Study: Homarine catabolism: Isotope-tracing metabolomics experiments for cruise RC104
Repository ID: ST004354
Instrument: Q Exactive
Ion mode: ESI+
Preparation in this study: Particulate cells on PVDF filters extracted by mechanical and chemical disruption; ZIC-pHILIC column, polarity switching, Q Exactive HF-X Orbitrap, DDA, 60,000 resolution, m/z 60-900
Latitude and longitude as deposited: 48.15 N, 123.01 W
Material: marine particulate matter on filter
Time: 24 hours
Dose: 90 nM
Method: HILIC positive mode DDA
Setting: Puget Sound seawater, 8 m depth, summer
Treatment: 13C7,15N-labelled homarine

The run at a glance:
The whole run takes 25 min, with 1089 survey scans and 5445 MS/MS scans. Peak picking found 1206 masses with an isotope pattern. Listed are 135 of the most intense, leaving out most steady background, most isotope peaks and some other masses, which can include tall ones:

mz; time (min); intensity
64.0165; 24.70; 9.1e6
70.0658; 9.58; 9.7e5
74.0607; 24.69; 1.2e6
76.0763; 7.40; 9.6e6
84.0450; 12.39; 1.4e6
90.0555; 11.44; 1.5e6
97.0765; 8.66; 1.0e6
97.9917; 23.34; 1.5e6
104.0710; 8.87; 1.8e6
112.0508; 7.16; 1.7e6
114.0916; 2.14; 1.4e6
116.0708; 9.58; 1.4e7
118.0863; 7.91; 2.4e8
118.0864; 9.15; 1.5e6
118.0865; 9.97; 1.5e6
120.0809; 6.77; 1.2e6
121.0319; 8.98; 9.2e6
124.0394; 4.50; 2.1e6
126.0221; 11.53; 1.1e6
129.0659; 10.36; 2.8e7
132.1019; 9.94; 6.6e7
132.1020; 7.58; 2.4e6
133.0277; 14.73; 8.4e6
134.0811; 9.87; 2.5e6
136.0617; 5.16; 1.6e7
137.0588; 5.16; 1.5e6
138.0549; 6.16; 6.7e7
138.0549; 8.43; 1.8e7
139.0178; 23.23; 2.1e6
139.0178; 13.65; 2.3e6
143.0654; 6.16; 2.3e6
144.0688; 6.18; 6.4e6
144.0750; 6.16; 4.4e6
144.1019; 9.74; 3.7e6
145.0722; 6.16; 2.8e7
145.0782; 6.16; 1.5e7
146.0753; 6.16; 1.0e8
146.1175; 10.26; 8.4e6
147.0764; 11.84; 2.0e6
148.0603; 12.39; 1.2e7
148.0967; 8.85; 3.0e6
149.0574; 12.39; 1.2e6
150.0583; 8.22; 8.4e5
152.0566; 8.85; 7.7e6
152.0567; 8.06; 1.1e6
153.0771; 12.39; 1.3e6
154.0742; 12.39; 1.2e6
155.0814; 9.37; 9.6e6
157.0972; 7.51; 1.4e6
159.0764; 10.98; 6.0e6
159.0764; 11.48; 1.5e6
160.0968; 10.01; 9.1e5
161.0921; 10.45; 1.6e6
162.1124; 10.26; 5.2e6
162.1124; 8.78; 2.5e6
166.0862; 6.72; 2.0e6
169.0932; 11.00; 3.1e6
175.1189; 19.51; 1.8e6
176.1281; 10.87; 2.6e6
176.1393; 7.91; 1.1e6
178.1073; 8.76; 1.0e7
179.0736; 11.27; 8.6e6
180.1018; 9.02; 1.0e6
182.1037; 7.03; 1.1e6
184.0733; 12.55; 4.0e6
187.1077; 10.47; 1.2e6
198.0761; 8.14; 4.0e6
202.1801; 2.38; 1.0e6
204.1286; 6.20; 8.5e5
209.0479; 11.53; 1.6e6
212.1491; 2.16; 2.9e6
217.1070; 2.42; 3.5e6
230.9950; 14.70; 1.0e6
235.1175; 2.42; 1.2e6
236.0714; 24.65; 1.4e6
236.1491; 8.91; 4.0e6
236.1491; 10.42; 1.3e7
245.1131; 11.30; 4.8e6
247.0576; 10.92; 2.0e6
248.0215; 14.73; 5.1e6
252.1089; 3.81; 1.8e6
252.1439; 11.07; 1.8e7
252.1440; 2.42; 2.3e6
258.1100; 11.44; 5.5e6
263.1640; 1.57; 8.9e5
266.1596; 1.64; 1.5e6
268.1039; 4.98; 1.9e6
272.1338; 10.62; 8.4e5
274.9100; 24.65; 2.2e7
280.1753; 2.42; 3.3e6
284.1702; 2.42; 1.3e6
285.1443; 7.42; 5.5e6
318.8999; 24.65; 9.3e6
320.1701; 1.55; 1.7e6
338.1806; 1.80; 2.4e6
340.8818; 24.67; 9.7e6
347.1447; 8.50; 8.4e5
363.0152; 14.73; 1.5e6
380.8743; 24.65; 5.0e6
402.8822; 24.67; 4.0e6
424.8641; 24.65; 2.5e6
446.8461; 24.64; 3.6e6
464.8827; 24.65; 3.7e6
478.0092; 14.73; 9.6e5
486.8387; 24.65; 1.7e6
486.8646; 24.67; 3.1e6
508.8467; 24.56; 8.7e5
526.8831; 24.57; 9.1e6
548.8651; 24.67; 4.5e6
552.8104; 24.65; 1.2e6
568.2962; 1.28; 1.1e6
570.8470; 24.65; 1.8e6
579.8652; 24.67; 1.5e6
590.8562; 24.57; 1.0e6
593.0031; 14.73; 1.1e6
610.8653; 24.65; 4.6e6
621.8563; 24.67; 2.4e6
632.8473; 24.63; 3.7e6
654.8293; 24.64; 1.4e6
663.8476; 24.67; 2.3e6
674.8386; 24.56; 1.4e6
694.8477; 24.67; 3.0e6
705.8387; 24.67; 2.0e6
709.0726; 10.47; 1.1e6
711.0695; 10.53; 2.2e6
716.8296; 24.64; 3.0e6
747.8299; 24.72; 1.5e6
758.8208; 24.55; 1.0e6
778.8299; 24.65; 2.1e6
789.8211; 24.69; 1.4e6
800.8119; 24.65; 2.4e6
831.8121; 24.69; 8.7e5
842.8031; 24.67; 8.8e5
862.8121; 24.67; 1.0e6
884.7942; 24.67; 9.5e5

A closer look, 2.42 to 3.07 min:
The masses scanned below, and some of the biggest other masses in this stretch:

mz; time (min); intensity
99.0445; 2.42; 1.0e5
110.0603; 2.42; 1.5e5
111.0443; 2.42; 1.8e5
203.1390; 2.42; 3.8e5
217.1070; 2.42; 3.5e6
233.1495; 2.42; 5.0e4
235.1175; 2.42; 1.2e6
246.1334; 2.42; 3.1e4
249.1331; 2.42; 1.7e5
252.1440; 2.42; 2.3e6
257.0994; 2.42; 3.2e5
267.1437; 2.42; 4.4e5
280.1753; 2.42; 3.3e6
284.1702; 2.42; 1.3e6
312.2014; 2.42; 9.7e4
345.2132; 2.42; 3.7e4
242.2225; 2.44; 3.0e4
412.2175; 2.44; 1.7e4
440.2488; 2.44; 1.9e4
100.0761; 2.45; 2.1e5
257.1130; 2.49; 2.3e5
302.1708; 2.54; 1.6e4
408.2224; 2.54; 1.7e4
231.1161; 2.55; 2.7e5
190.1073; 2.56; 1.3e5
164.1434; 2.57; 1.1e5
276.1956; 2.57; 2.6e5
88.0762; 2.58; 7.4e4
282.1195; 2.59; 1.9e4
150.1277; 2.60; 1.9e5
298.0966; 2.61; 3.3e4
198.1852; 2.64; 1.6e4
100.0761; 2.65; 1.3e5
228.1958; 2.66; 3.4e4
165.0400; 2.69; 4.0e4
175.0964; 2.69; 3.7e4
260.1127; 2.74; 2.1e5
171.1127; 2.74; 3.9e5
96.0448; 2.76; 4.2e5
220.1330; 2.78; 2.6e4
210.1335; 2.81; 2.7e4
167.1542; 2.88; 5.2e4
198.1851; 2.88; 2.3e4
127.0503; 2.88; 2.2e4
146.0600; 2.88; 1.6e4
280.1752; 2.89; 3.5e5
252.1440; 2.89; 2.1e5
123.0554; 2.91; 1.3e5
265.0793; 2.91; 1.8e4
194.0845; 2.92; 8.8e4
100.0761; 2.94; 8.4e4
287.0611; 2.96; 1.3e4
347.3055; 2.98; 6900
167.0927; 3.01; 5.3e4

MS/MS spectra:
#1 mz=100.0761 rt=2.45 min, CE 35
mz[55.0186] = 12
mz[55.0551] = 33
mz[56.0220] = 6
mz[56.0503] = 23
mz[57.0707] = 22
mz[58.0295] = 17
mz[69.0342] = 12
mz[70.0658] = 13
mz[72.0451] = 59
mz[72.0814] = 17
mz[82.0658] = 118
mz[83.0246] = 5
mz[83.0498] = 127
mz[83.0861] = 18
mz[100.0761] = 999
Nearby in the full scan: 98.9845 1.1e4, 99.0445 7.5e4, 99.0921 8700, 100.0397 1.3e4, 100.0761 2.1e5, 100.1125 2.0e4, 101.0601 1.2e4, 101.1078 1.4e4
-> C5H10NO+; most likely C5H9NO as [M+H]+. No structure assigned. Estimated probability 0.85.
Assigned peaks:
- 55.0186 = C3H3O+ (C2H7N lost)
- 55.0551 = C4H7+ (CH3NO lost)
- 56.0503 = C3H6N+ (C2H4O lost)
- 57.0707 = C4H9+ (HNCO lost)
- 58.0295 = C2H4NO+ (C3H6 lost)
- 69.0342 = C4H5O+ (CH5N lost)
- 70.0658 = C4H8N+ (CH2O lost)
- 72.0451 = C3H6NO+ (C2H4 lost)
- 72.0814 = C4H10N+ (CO lost)
- 82.0658 = C5H8N+ (H2O lost)
- 83.0498 = C5H7O+ (NH3 lost)
- 100.0761 = precursor
Structure candidates for C5H9NO [M+H]+, most likely first:
- 16% Butyl isocyanate, CCCCN=C=O
- 7% 4-ethylazetidin-2-one, CCC1CC(=O)N1
- 77% other

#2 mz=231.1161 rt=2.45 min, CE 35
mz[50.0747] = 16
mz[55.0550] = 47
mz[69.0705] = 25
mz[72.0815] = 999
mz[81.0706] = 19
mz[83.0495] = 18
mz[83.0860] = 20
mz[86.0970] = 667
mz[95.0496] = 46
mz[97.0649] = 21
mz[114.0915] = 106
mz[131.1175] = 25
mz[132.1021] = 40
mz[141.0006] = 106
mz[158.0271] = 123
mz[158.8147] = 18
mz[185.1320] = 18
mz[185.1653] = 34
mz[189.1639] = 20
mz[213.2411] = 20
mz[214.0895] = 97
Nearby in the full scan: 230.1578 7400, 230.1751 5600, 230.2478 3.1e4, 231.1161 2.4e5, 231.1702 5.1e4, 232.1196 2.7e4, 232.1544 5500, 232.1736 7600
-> Composition C10H19N2O2S+; not identified further. Estimated probability 0.96.
Assigned peaks:
- 55.0550 = C4H7+
- 72.0815 = C4H10N+
- 86.0970 = C5H12N+
- 95.0496 = C6H7O+
- 114.0915 = C6H12NO+
- 158.0271 = C6H8NO2S+ (C4H11N lost)
- 214.0895 = C10H16NO2S+ (NH3 lost)

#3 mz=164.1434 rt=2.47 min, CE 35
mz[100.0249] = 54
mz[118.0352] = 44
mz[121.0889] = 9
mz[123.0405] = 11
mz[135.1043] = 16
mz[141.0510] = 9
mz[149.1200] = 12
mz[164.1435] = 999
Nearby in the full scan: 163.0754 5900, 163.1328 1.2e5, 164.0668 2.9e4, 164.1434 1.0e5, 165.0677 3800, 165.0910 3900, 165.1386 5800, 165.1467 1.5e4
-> Ion formula probably C11H18N+.

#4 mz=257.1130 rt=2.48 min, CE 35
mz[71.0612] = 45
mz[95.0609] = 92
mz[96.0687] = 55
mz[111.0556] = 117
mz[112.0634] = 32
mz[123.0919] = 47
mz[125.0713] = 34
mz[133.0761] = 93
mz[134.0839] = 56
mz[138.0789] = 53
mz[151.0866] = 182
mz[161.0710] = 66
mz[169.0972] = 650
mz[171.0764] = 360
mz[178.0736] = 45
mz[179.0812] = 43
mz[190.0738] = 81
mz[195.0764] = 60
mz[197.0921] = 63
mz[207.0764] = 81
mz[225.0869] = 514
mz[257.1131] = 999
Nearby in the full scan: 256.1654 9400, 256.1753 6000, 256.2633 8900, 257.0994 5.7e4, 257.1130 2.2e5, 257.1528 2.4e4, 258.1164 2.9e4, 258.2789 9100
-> Composition C11H17N2O5+; not identified further. Estimated probability 0.93.
Assigned peaks:
- 71.0612 = C3H7N2+
- 95.0609 = C5H7N2+
- 111.0556 = C5H7N2O+
- 123.0919 = C7H11N2+
- 125.0713 = C6H9N2O+
- 133.0761 = C8H9N2+
- 151.0866 = C8H11N2O+
- 161.0710 = C9H9N2O+
- 169.0972 = C8H13N2O2+ (C3H4O3 lost)
- 171.0764 = C7H11N2O3+ (C4H6O2 lost)
- 179.0812 = C9H11N2O2+ (C2H6O3 lost)
- 190.0738 = C10H10N2O2+•
- 195.0764 = C9H11N2O3+ (C2H6O2 lost)
- 197.0921 = C9H13N2O3+ (C2H4O2 lost)
- 207.0764 = C10H11N2O3+
- 225.0869 = C10H13N2O4+ (CH4O lost)
- 257.1131 = precursor

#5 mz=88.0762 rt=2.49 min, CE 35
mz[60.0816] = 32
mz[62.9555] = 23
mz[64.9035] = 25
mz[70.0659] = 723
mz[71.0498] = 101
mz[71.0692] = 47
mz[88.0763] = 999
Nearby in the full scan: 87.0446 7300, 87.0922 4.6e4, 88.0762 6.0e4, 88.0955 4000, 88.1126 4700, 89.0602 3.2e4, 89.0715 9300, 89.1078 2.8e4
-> Neutral losses: NH3 to 71.0498, H2O to 70.0659. By mass alone: 71.0498 C4H7O+, 70.0659 C4H8N+. Commonly read as 70.0659 (proline immonium), though other structures fit. No formula scored well. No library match.

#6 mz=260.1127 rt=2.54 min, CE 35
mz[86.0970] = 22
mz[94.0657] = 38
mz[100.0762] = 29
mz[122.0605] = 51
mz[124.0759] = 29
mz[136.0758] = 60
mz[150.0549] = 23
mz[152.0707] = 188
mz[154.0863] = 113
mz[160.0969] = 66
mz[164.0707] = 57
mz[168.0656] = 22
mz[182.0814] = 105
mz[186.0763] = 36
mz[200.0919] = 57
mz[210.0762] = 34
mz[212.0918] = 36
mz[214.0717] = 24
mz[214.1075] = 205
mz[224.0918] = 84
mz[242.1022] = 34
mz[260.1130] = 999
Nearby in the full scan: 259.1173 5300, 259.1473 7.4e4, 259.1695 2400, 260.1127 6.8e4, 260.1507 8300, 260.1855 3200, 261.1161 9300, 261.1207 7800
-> C11H18NO6+; most likely C11H17NO6 as [M+H]+. No structure assigned. Estimated probability 0.97. Class: Carboxylic acids and derivatives.
Assigned peaks:
- 86.0970 = C5H12N+
- 94.0657 = C6H8N+
- 100.0762 = C5H10NO+
- 122.0605 = C7H8NO+
- 124.0759 = C7H10NO+
- 136.0758 = C8H10NO+
- 150.0549 = C8H8NO2+
- 152.0707 = C8H10NO2+
- 154.0863 = C8H12NO2+
- 160.0969 = C7H14NO3+
- 164.0707 = C9H10NO2+
- 168.0656 = C8H10NO3+ (C3H8O3 lost)
- 182.0814 = C9H12NO3+ (C2H6O3 lost)
- 186.0763 = C8H12NO4+ (C3H6O2 lost)
- 200.0919 = C9H14NO4+ (C2H4O2 lost)
- 210.0762 = C10H12NO4+
- 212.0918 = C10H14NO4+ (CH4O2 lost)
- 214.0717 = C9H12NO5+ (C2H6O lost)
- 214.1075 = C10H16NO4+ (CH2O2 lost)
- 224.0918 = C11H14NO4+ (2 H2O lost)
- 242.1022 = C11H16NO5+ (H2O lost)
- 260.1130 = precursor

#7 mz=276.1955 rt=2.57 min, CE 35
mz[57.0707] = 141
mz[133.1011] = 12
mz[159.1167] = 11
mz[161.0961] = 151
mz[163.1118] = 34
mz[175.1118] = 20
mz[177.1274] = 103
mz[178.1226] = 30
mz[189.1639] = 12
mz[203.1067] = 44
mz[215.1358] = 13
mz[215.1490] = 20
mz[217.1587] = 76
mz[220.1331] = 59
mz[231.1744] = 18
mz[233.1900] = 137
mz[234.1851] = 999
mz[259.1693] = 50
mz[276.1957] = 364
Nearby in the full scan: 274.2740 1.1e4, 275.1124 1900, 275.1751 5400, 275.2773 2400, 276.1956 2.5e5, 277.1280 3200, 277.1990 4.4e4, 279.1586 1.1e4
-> Composition C17H26NO2+; not identified further. Estimated probability 0.93.
Assigned peaks:
- 57.0707 = C4H9+
- 161.0961 = C11H13O+
- 177.1274 = C12H17O+ (C5H9NO lost)
- 203.1067 = C13H15O2+ (C4H11N lost)
- 217.1587 = C15H21O+ (C2H5NO lost)
- 220.1331 = C13H18NO2+ (C4H8 lost)
- 233.1900 = C16H25O+ (HNCO lost)
- 234.1851 = C15H24NO+ (C2H2O lost)
- 259.1693 = C17H23O2+ (NH3 lost)
- 276.1957 = precursor
Structure candidates for C17H25NO2 [M+H]+, most likely first:
- 10% CC(C)(C)c1cc(C2CC(=O)N2)cc(C(C)(C)C)c1O (in silico)
- 3% 3-(3,5-ditert-butyl-2-hydroxyphenyl)prop-2-enamide, CC(C)(C)c1cc(C=CC(N)=O)c(O)c(C(C)(C)C)c1
- 87% other

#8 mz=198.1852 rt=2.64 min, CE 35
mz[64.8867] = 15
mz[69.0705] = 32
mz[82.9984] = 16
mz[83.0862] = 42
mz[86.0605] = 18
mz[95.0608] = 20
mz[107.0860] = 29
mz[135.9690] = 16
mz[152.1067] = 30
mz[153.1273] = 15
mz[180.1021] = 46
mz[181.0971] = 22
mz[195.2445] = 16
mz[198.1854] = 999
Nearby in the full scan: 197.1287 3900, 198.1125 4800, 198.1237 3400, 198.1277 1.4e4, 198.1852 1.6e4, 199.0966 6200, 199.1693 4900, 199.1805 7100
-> Ion formula probably C12H24NO+. The spectrum may be mixed.

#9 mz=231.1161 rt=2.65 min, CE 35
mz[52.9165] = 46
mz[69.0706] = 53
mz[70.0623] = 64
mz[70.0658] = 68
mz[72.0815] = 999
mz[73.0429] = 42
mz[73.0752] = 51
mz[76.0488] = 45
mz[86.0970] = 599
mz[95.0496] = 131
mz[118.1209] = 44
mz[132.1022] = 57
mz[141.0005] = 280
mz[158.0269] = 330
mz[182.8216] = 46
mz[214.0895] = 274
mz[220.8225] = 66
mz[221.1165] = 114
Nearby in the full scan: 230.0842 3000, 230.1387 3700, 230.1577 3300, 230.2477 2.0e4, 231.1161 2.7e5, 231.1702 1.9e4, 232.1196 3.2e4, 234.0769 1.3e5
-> Composition C10H19N2O2S+; not identified further. Estimated probability 0.96.
Assigned peaks:
- 69.0706 = C5H9+
- 70.0658 = C4H8N+
- 72.0815 = C4H10N+
- 86.0970 = C5H12N+
- 95.0496 = C6H7O+
- 132.1022 = C6H14NO2+ (C4H5NS lost)
- 158.0269 = C6H8NO2S+ (C4H11N lost)
- 214.0895 = C10H16NO2S+ (NH3 lost)

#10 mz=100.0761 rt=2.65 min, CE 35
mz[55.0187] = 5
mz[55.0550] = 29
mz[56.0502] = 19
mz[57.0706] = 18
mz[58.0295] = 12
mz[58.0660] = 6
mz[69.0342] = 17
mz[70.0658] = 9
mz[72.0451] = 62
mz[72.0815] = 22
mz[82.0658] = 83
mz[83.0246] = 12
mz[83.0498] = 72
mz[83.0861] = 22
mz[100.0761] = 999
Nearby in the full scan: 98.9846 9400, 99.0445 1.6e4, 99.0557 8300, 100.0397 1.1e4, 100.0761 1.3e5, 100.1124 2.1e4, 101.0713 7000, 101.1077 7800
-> C5H10NO+; most likely C5H9NO as [M+H]+. No structure assigned. Estimated probability 0.86.
Assigned peaks:
- 55.0187 = C3H3O+ (C2H7N lost)
- 55.0550 = C4H7+ (CH3NO lost)
- 56.0502 = C3H6N+ (C2H4O lost)
- 57.0706 = C4H9+ (HNCO lost)
- 58.0295 = C2H4NO+ (C3H6 lost)
- 58.0660 = C3H8N+ (C2H2O lost)
- 69.0342 = C4H5O+ (CH5N lost)
- 70.0658 = C4H8N+ (CH2O lost)
- 72.0451 = C3H6NO+ (C2H4 lost)
- 72.0815 = C4H10N+ (CO lost)
- 82.0658 = C5H8N+ (H2O lost)
- 83.0498 = C5H7O+ (NH3 lost)
- 100.0761 = precursor
Structure candidates for C5H9NO [M+H]+, most likely first:
- 16% Butyl isocyanate, CCCCN=C=O
- 7% 4-ethylazetidin-2-one, CCC1CC(=O)N1
- 77% other

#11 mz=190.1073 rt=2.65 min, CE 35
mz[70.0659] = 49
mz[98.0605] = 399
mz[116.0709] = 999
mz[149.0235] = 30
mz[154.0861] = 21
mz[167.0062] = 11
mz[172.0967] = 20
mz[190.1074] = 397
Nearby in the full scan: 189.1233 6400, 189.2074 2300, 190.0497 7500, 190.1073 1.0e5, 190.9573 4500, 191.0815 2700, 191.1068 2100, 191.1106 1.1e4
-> Composition C8H16NO4+; not identified further. Estimated probability 1.00. Class: Carboxylic acids and derivatives.
Assigned peaks:
- 70.0659 = C4H8N+
- 98.0605 = C5H8NO+ (C3H8O3 lost)
- 116.0709 = C5H10NO2+ (C3H6O2 lost)
- 190.1074 = precursor

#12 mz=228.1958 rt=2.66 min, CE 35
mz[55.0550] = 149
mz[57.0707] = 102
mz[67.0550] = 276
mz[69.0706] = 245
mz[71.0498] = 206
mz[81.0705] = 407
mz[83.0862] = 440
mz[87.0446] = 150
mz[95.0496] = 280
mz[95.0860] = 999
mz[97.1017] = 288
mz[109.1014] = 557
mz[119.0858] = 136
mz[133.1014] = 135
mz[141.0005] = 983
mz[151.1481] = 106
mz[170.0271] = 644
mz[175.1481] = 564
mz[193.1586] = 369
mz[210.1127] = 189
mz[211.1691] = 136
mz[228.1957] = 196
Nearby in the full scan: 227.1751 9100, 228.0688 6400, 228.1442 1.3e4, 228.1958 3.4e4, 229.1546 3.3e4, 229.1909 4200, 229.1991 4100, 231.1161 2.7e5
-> Composition C13H26NO2+; not identified further. Estimated probability 1.00.
Assigned peaks:
- 55.0550 = C4H7+
- 57.0707 = C4H9+
- 67.0550 = C5H7+
- 69.0706 = C5H9+
- 71.0498 = C4H7O+
- 81.0705 = C6H9+
- 83.0862 = C6H11+
- 87.0446 = C4H7O2+
- 95.0496 = C6H7O+
- 95.0860 = C7H11+
- 97.1017 = C7H13+
- 109.1014 = C8H13+
- 119.0858 = C9H11+
- 133.1014 = C10H13+
- 151.1481 = C11H19+ (C2H7NO2 lost)
- 175.1481 = C13H19+ (2 H2O + NH3 lost)
- 193.1586 = C13H21O+ (H2O + NH3 lost)
- 211.1691 = C13H23O2+ (NH3 lost)
- 228.1957 = precursor

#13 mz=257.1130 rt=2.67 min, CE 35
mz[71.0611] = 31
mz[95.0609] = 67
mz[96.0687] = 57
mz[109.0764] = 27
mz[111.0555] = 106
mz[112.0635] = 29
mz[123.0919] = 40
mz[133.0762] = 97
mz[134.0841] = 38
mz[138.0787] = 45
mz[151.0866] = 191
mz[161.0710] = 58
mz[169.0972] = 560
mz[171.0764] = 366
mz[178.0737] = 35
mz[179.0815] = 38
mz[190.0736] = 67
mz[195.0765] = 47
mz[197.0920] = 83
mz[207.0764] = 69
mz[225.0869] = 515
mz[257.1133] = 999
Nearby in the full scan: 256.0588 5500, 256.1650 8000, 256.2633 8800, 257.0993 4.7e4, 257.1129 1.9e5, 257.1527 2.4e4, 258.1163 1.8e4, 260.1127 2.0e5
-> Composition C11H17N2O5+; not identified further. Estimated probability 0.93.
Assigned peaks:
- 71.0611 = C3H7N2+
- 95.0609 = C5H7N2+
- 109.0764 = C6H9N2+
- 111.0555 = C5H7N2O+
- 123.0919 = C7H11N2+
- 133.0762 = C8H9N2+
- 151.0866 = C8H11N2O+
- 161.0710 = C9H9N2O+
- 169.0972 = C8H13N2O2+ (C3H4O3 lost)
- 171.0764 = C7H11N2O3+ (C4H6O2 lost)
- 179.0815 = C9H11N2O2+ (C2H6O3 lost)
- 190.0736 = C10H10N2O2+•
- 195.0765 = C9H11N2O3+ (C2H6O2 lost)
- 197.0920 = C9H13N2O3+ (C2H4O2 lost)
- 207.0764 = C10H11N2O3+
- 225.0869 = C10H13N2O4+ (CH4O lost)
- 257.1133 = precursor

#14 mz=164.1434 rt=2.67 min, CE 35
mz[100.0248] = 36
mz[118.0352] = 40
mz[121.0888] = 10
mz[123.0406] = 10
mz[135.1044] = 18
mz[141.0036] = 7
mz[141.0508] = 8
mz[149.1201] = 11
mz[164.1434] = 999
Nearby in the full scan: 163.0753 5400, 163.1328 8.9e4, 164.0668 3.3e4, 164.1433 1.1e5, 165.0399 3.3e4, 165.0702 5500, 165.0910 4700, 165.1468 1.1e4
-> Ion formula probably C11H18N+.

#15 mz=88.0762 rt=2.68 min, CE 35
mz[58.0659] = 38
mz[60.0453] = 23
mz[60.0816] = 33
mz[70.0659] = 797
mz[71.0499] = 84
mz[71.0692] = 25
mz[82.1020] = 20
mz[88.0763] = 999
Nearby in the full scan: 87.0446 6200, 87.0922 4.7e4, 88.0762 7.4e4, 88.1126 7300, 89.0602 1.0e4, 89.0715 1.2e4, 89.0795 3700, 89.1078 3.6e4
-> C4H10NO+; most likely C4H9NO as [M+H]+. No structure assigned. Estimated probability 0.80.
Assigned peaks:
- 58.0659 = C3H8N+ (CH2O lost)
- 60.0816 = C3H10N+ (CO lost)
- 70.0659 = C4H8N+ (H2O lost)
- 71.0499 = C4H7O+ (NH3 lost)
- 88.0763 = precursor
Structure candidates for C4H9NO [M+H]+, most likely first:
- 4% 2-methylazetidin-2-ol, CC1(O)CCN1
- 4% 3-aminobut-3-en-2-ol, C=C(N)C(C)O
- 3% 1-imino-2-methylpropan-2-ol, CC(C)(O)C=N
- 89% other

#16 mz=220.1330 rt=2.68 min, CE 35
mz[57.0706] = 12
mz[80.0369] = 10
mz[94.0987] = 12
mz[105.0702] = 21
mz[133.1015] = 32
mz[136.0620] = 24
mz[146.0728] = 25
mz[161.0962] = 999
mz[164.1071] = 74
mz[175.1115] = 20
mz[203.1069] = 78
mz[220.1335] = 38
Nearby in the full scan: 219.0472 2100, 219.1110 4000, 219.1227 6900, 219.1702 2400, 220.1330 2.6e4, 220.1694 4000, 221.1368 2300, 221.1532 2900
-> Composition C13H18NO2+; not identified further. Estimated probability 0.98.
Assigned peaks:
- 161.0962 = C11H13O+ (C2H5NO lost)
- 164.1071 = C10H14NO+ (C3H4O lost)
- 203.1069 = C13H15O2+ (NH3 lost)
- 220.1335 = precursor

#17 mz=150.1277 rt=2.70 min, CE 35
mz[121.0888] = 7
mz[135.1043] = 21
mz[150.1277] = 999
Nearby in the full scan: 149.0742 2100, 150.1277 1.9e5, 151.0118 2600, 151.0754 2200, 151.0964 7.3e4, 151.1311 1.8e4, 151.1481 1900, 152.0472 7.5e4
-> Composition C10H16N+; not identified further. Estimated probability 1.00.
Assigned peaks:
- 121.0888 = C8H11N+•
- 135.1043 = C9H13N+•
- 150.1277 = precursor

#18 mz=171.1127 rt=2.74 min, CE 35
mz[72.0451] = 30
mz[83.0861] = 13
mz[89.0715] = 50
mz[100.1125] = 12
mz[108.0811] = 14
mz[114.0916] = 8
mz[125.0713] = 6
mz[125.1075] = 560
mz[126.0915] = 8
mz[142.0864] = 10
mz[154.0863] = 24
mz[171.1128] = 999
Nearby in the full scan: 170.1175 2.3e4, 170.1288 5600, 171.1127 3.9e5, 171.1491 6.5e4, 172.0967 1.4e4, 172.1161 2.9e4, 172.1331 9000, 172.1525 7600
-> Composition C8H15N2O2+; not identified further. Estimated probability 0.99.
Assigned peaks:
- 72.0451 = C3H6NO+ (C5H9NO lost)
- 89.0715 = C3H9N2O+ (C5H6O lost)
- 125.1075 = C7H13N2+ (CH2O2 lost)
- 154.0863 = C8H12NO2+ (NH3 lost)
- 171.1128 = precursor

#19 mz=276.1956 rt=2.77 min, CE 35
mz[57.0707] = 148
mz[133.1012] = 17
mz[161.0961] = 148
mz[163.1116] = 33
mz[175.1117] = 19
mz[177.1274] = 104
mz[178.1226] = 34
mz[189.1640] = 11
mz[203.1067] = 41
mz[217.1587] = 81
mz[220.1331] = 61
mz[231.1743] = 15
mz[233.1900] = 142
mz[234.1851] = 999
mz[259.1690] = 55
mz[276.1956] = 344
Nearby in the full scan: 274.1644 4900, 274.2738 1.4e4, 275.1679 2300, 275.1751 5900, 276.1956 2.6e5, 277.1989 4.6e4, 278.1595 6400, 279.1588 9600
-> Composition C17H26NO2+; not identified further. Estimated probability 0.93.
Assigned peaks:
- 57.0707 = C4H9+
- 161.0961 = C11H13O+
- 177.1274 = C12H17O+ (C5H9NO lost)
- 203.1067 = C13H15O2+ (C4H11N lost)
- 217.1587 = C15H21O+ (C2H5NO lost)
- 220.1331 = C13H18NO2+ (C4H8 lost)
- 233.1900 = C16H25O+ (HNCO lost)
- 234.1851 = C15H24NO+ (C2H2O lost)
- 276.1956 = precursor
Structure candidates for C17H25NO2 [M+H]+, most likely first:
- 10% CC(C)(C)c1cc(C2CC(=O)N2)cc(C(C)(C)C)c1O (in silico)
- 3% 3-(3,5-ditert-butyl-2-hydroxyphenyl)prop-2-enamide, CC(C)(C)c1cc(C=CC(N)=O)c(O)c(C(C)(C)C)c1
- 87% other

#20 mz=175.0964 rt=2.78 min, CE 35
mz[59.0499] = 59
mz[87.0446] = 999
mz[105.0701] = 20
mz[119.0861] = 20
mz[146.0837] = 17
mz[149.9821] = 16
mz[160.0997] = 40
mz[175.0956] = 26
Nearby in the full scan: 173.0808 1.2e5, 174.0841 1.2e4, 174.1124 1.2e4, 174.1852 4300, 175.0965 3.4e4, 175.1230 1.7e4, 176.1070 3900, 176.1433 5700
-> C8H15O4+; most likely C8H14O4 as [M+H]+. No structure assigned. Estimated probability 0.88.
Assigned peaks:
- 59.0499 = C3H7O+
- 87.0446 = C4H7O2+ (C4H8O2 lost)
- 175.0956 = precursor

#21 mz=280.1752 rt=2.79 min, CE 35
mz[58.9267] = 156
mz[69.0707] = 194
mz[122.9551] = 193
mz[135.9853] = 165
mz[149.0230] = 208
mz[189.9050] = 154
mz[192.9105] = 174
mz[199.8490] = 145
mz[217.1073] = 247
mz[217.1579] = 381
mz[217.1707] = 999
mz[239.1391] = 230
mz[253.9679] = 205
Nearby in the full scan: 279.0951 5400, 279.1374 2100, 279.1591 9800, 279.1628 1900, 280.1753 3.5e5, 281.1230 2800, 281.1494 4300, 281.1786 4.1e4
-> Ion formula probably C12H26NO6+. A better scan would help confirm this. Some main peaks are unassigned, so the spectrum may be mixed.

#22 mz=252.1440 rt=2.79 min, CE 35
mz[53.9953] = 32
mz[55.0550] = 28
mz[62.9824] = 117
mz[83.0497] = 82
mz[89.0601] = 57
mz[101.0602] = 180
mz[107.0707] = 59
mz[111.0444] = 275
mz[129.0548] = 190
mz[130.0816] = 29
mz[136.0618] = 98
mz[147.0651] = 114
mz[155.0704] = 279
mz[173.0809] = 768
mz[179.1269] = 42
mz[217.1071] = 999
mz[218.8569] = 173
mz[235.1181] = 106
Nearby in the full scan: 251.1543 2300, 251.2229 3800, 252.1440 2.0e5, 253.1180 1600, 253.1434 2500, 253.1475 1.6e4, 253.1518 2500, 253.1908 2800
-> Composition C10H22NO6+; not identified further. Estimated probability 1.00.
Assigned peaks:
- 83.0497 = C5H7O+
- 89.0601 = C4H9O2+
- 101.0602 = C5H9O2+
- 107.0707 = C4H11O3+
- 111.0444 = C6H7O2+
- 129.0548 = C6H9O3+
- 147.0651 = C6H11O4+
- 155.0704 = C8H11O3+
- 173.0809 = C8H13O4+
- 217.1071 = C10H17O5+ (H2O + NH3 lost)
- 235.1181 = C10H19O6+ (NH3 lost)

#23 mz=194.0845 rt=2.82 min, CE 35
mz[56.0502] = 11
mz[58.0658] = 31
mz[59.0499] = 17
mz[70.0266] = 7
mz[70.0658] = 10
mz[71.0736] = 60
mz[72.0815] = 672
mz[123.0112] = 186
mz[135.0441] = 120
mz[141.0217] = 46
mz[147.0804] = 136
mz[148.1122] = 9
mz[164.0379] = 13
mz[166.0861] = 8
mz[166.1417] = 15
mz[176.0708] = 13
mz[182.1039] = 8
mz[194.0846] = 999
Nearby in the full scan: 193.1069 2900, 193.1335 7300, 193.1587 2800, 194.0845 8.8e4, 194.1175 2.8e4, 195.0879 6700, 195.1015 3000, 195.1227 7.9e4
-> Ion formula probably C7H16NO3S+. Estimated probability 0.77.
Assigned peaks:
- 58.0658 = C3H8N+
- 72.0815 = C4H10N+
- 123.0112 = C3H7O3S+ (C4H9N lost)
- 194.0846 = precursor

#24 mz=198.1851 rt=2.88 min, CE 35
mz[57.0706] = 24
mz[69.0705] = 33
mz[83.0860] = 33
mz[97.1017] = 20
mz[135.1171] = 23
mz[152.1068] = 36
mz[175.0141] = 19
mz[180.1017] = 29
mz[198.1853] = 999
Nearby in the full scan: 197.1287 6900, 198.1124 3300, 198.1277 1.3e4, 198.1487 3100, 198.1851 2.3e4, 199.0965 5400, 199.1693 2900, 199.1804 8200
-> Composition C12H24NO+; not identified further. Estimated probability 1.00. The spectrum may be mixed.
Assigned peaks:
- 57.0706 = C4H9+
- 69.0705 = C5H9+
- 83.0860 = C6H11+
- 97.1017 = C7H13+
- 135.1171 = C10H15+
- 198.1853 = precursor
Structure candidates for C12H23NO [M+H]+, most likely first:
- 18% Azacyclotridecan-2-one, O=C1CCCCCCCCCCCN1
- 82% other

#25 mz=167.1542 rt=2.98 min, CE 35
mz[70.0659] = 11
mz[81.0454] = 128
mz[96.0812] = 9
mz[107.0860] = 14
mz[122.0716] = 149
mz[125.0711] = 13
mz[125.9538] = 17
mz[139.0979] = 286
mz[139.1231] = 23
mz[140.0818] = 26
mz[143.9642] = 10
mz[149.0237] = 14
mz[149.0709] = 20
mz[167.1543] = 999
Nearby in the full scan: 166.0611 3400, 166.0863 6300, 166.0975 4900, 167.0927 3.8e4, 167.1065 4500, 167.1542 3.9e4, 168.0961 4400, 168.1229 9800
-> Composition C10H19N2+; not identified further. This ion alone may not settle the call. The spectrum may be mixed.

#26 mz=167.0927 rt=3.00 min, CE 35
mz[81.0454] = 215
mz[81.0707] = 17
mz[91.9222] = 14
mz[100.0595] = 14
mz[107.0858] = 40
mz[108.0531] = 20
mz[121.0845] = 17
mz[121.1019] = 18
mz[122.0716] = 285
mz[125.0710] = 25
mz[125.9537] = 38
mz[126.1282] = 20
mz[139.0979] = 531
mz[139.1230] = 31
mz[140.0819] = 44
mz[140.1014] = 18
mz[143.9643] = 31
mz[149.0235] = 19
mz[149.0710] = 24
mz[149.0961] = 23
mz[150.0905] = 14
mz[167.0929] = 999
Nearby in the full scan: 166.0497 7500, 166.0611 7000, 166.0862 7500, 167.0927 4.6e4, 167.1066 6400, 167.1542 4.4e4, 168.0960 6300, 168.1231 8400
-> [M+H]+ of C7H10N4O; best candidate, uncertain: 4-amino-5-formamidomethyl-2-methylpyrimidine, Cc1ncc(CNC=O)c(N)n1. Estimated probability 0.63. Class: Diazines. The spectrum may be mixed.
Assigned peaks:
- 81.0454 = C4H5N2+ (C3H6N2O lost)
- 122.0716 = C6H8N3+ (CH3NO lost)
- 125.0710 = C6H9N2O+ (CH2N2 lost)
- 139.0979 = C6H11N4+ (CO lost)
- 140.0819 = C6H10N3O+ (HCN lost)
- 167.0929 = precursor
Structure candidates for C7H10N4O [M+H]+, most likely first:
- 63% 4-amino-5-formamidomethyl-2-methylpyrimidine, Cc1ncc(CNC=O)c(N)n1
- 3% N-[(Z)-3-(2-amino-1H-imidazol-5-yl)prop-2-enyl]formamide, Nc1ncc(C=CCNC=O)[nH]1
- 34% other

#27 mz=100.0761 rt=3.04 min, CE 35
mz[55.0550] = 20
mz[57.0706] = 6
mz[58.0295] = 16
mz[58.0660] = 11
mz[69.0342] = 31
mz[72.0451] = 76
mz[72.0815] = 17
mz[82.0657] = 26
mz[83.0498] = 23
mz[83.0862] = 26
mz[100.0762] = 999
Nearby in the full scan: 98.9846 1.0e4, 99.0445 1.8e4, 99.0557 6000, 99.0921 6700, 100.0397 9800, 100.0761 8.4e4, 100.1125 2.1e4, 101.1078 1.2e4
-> C5H10NO+; most likely C5H9NO as [M+H]+. No structure assigned. Estimated probability 0.88.
Assigned peaks:
- 55.0550 = C4H7+ (CH3NO lost)
- 57.0706 = C4H9+ (HNCO lost)
- 58.0295 = C2H4NO+ (C3H6 lost)
- 58.0660 = C3H8N+ (C2H2O lost)
- 69.0342 = C4H5O+ (CH5N lost)
- 72.0451 = C3H6NO+ (C2H4 lost)
- 72.0815 = C4H10N+ (CO lost)
- 82.0657 = C5H8N+ (H2O lost)
- 83.0498 = C5H7O+ (NH3 lost)
- 100.0762 = precursor
Structure candidates for C5H9NO [M+H]+, most likely first:
- 17% Butyl isocyanate, CCCCN=C=O
- 7% 4-ethylazetidin-2-one, CCC1CC(=O)N1
- 76% other

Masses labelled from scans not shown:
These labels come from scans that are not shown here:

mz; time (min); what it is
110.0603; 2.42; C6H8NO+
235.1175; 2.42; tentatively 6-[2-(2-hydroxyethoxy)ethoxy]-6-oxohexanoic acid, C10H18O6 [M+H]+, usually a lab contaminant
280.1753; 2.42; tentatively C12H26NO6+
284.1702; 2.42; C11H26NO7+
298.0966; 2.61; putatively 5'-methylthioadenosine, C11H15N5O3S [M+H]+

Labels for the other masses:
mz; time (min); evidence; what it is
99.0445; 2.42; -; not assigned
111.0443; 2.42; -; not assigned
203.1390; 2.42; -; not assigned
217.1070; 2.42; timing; probably [M+H-H2O]+ of the molecule that gives 235.1175 (C10H18O6), usually a lab contaminant
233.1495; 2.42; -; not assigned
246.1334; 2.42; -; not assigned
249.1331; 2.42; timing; probably [M+H-H2O]+ of the molecule that gives 284.1702 (C11H22O7)
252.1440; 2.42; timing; probably [M+NH4]+ of the molecule that gives 235.1175 (C10H18O6), usually a lab contaminant
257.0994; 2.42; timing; probably [M+Na]+ of the molecule that gives 235.1175 (C10H18O6), usually a lab contaminant
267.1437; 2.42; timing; probably [M+H]+ of the molecule that gives 284.1702 (C11H22O7)
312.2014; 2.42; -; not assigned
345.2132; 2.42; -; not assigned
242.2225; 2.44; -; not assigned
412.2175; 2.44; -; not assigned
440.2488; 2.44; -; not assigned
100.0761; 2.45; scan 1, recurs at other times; probably C5H9NO [M+H]+ (perhaps background, or a peak's tail)
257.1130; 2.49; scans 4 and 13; C11H17N2O5+
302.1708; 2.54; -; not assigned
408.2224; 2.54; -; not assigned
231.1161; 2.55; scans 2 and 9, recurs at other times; C10H19N2O2S+ (perhaps background, or a peak's tail)
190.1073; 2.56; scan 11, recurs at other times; C8H16NO4+ (perhaps background, or a peak's tail)
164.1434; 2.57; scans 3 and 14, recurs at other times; tentatively C11H18N+ (perhaps background, or a peak's tail)
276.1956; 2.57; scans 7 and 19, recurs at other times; C17H26NO2+ (perhaps background, or a peak's tail)
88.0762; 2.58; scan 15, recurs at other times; probably C4H9NO [M+H]+ (perhaps background, or a peak's tail)
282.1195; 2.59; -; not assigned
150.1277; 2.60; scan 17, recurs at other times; C10H16N+ (perhaps background, or a peak's tail)
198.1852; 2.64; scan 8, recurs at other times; tentatively C12H24NO+ (the spectrum may be mixed) (perhaps background, or a peak's tail)
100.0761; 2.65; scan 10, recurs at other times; probably C5H9NO [M+H]+ (perhaps background, or a peak's tail)
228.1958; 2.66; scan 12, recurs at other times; C13H26NO2+ (perhaps background, or a peak's tail)
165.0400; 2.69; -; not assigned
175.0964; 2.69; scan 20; probably C8H14O4 [M+H]+
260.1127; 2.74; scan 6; probably C11H17NO6 [M+H]+
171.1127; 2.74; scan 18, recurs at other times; C8H15N2O2+ (perhaps background, or a peak's tail)
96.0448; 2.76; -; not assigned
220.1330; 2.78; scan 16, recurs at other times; C13H18NO2+ (perhaps background, or a peak's tail)
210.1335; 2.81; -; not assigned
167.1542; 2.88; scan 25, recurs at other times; probably C10H19N2+ (the spectrum may be mixed) (perhaps background, or a peak's tail)
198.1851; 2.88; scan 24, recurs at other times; C12H24NO+ (the spectrum may be mixed) (perhaps background, or a peak's tail)
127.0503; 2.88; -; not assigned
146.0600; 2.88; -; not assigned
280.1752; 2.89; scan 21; tentatively C12H26NO6+ (the spectrum may be mixed)
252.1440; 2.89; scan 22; C10H22NO6+
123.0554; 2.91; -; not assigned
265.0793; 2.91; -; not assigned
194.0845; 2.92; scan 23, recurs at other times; tentatively C7H16NO3S+ (perhaps background, or a peak's tail)
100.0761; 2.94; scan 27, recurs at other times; probably C5H9NO [M+H]+ (perhaps background, or a peak's tail)
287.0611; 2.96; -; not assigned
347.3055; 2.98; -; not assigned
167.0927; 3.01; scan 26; tentatively 4-amino-5-formamidomethyl-2-methylpyrimidine, C7H10N4O [M+H]+ (the spectrum may be mixed)

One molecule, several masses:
- At 2.42 min, 4 masses probably come from one molecule, tentatively 6-[2-(2-hydroxyethoxy)ethoxy]-6-oxohexanoic acid (C10H18O6), usually a lab contaminant: 235.1175 [M+H]+, 257.0994 [M+Na]+, 252.1440 [M+NH4]+ and 217.1070 [M+H-H2O]+.
- At 2.42 min, 3 masses probably come from one molecule, C11H22O7: 284.1702 [M+NH4]+, 267.1437 [M+H]+ and 249.1331 [M+H-H2O]+.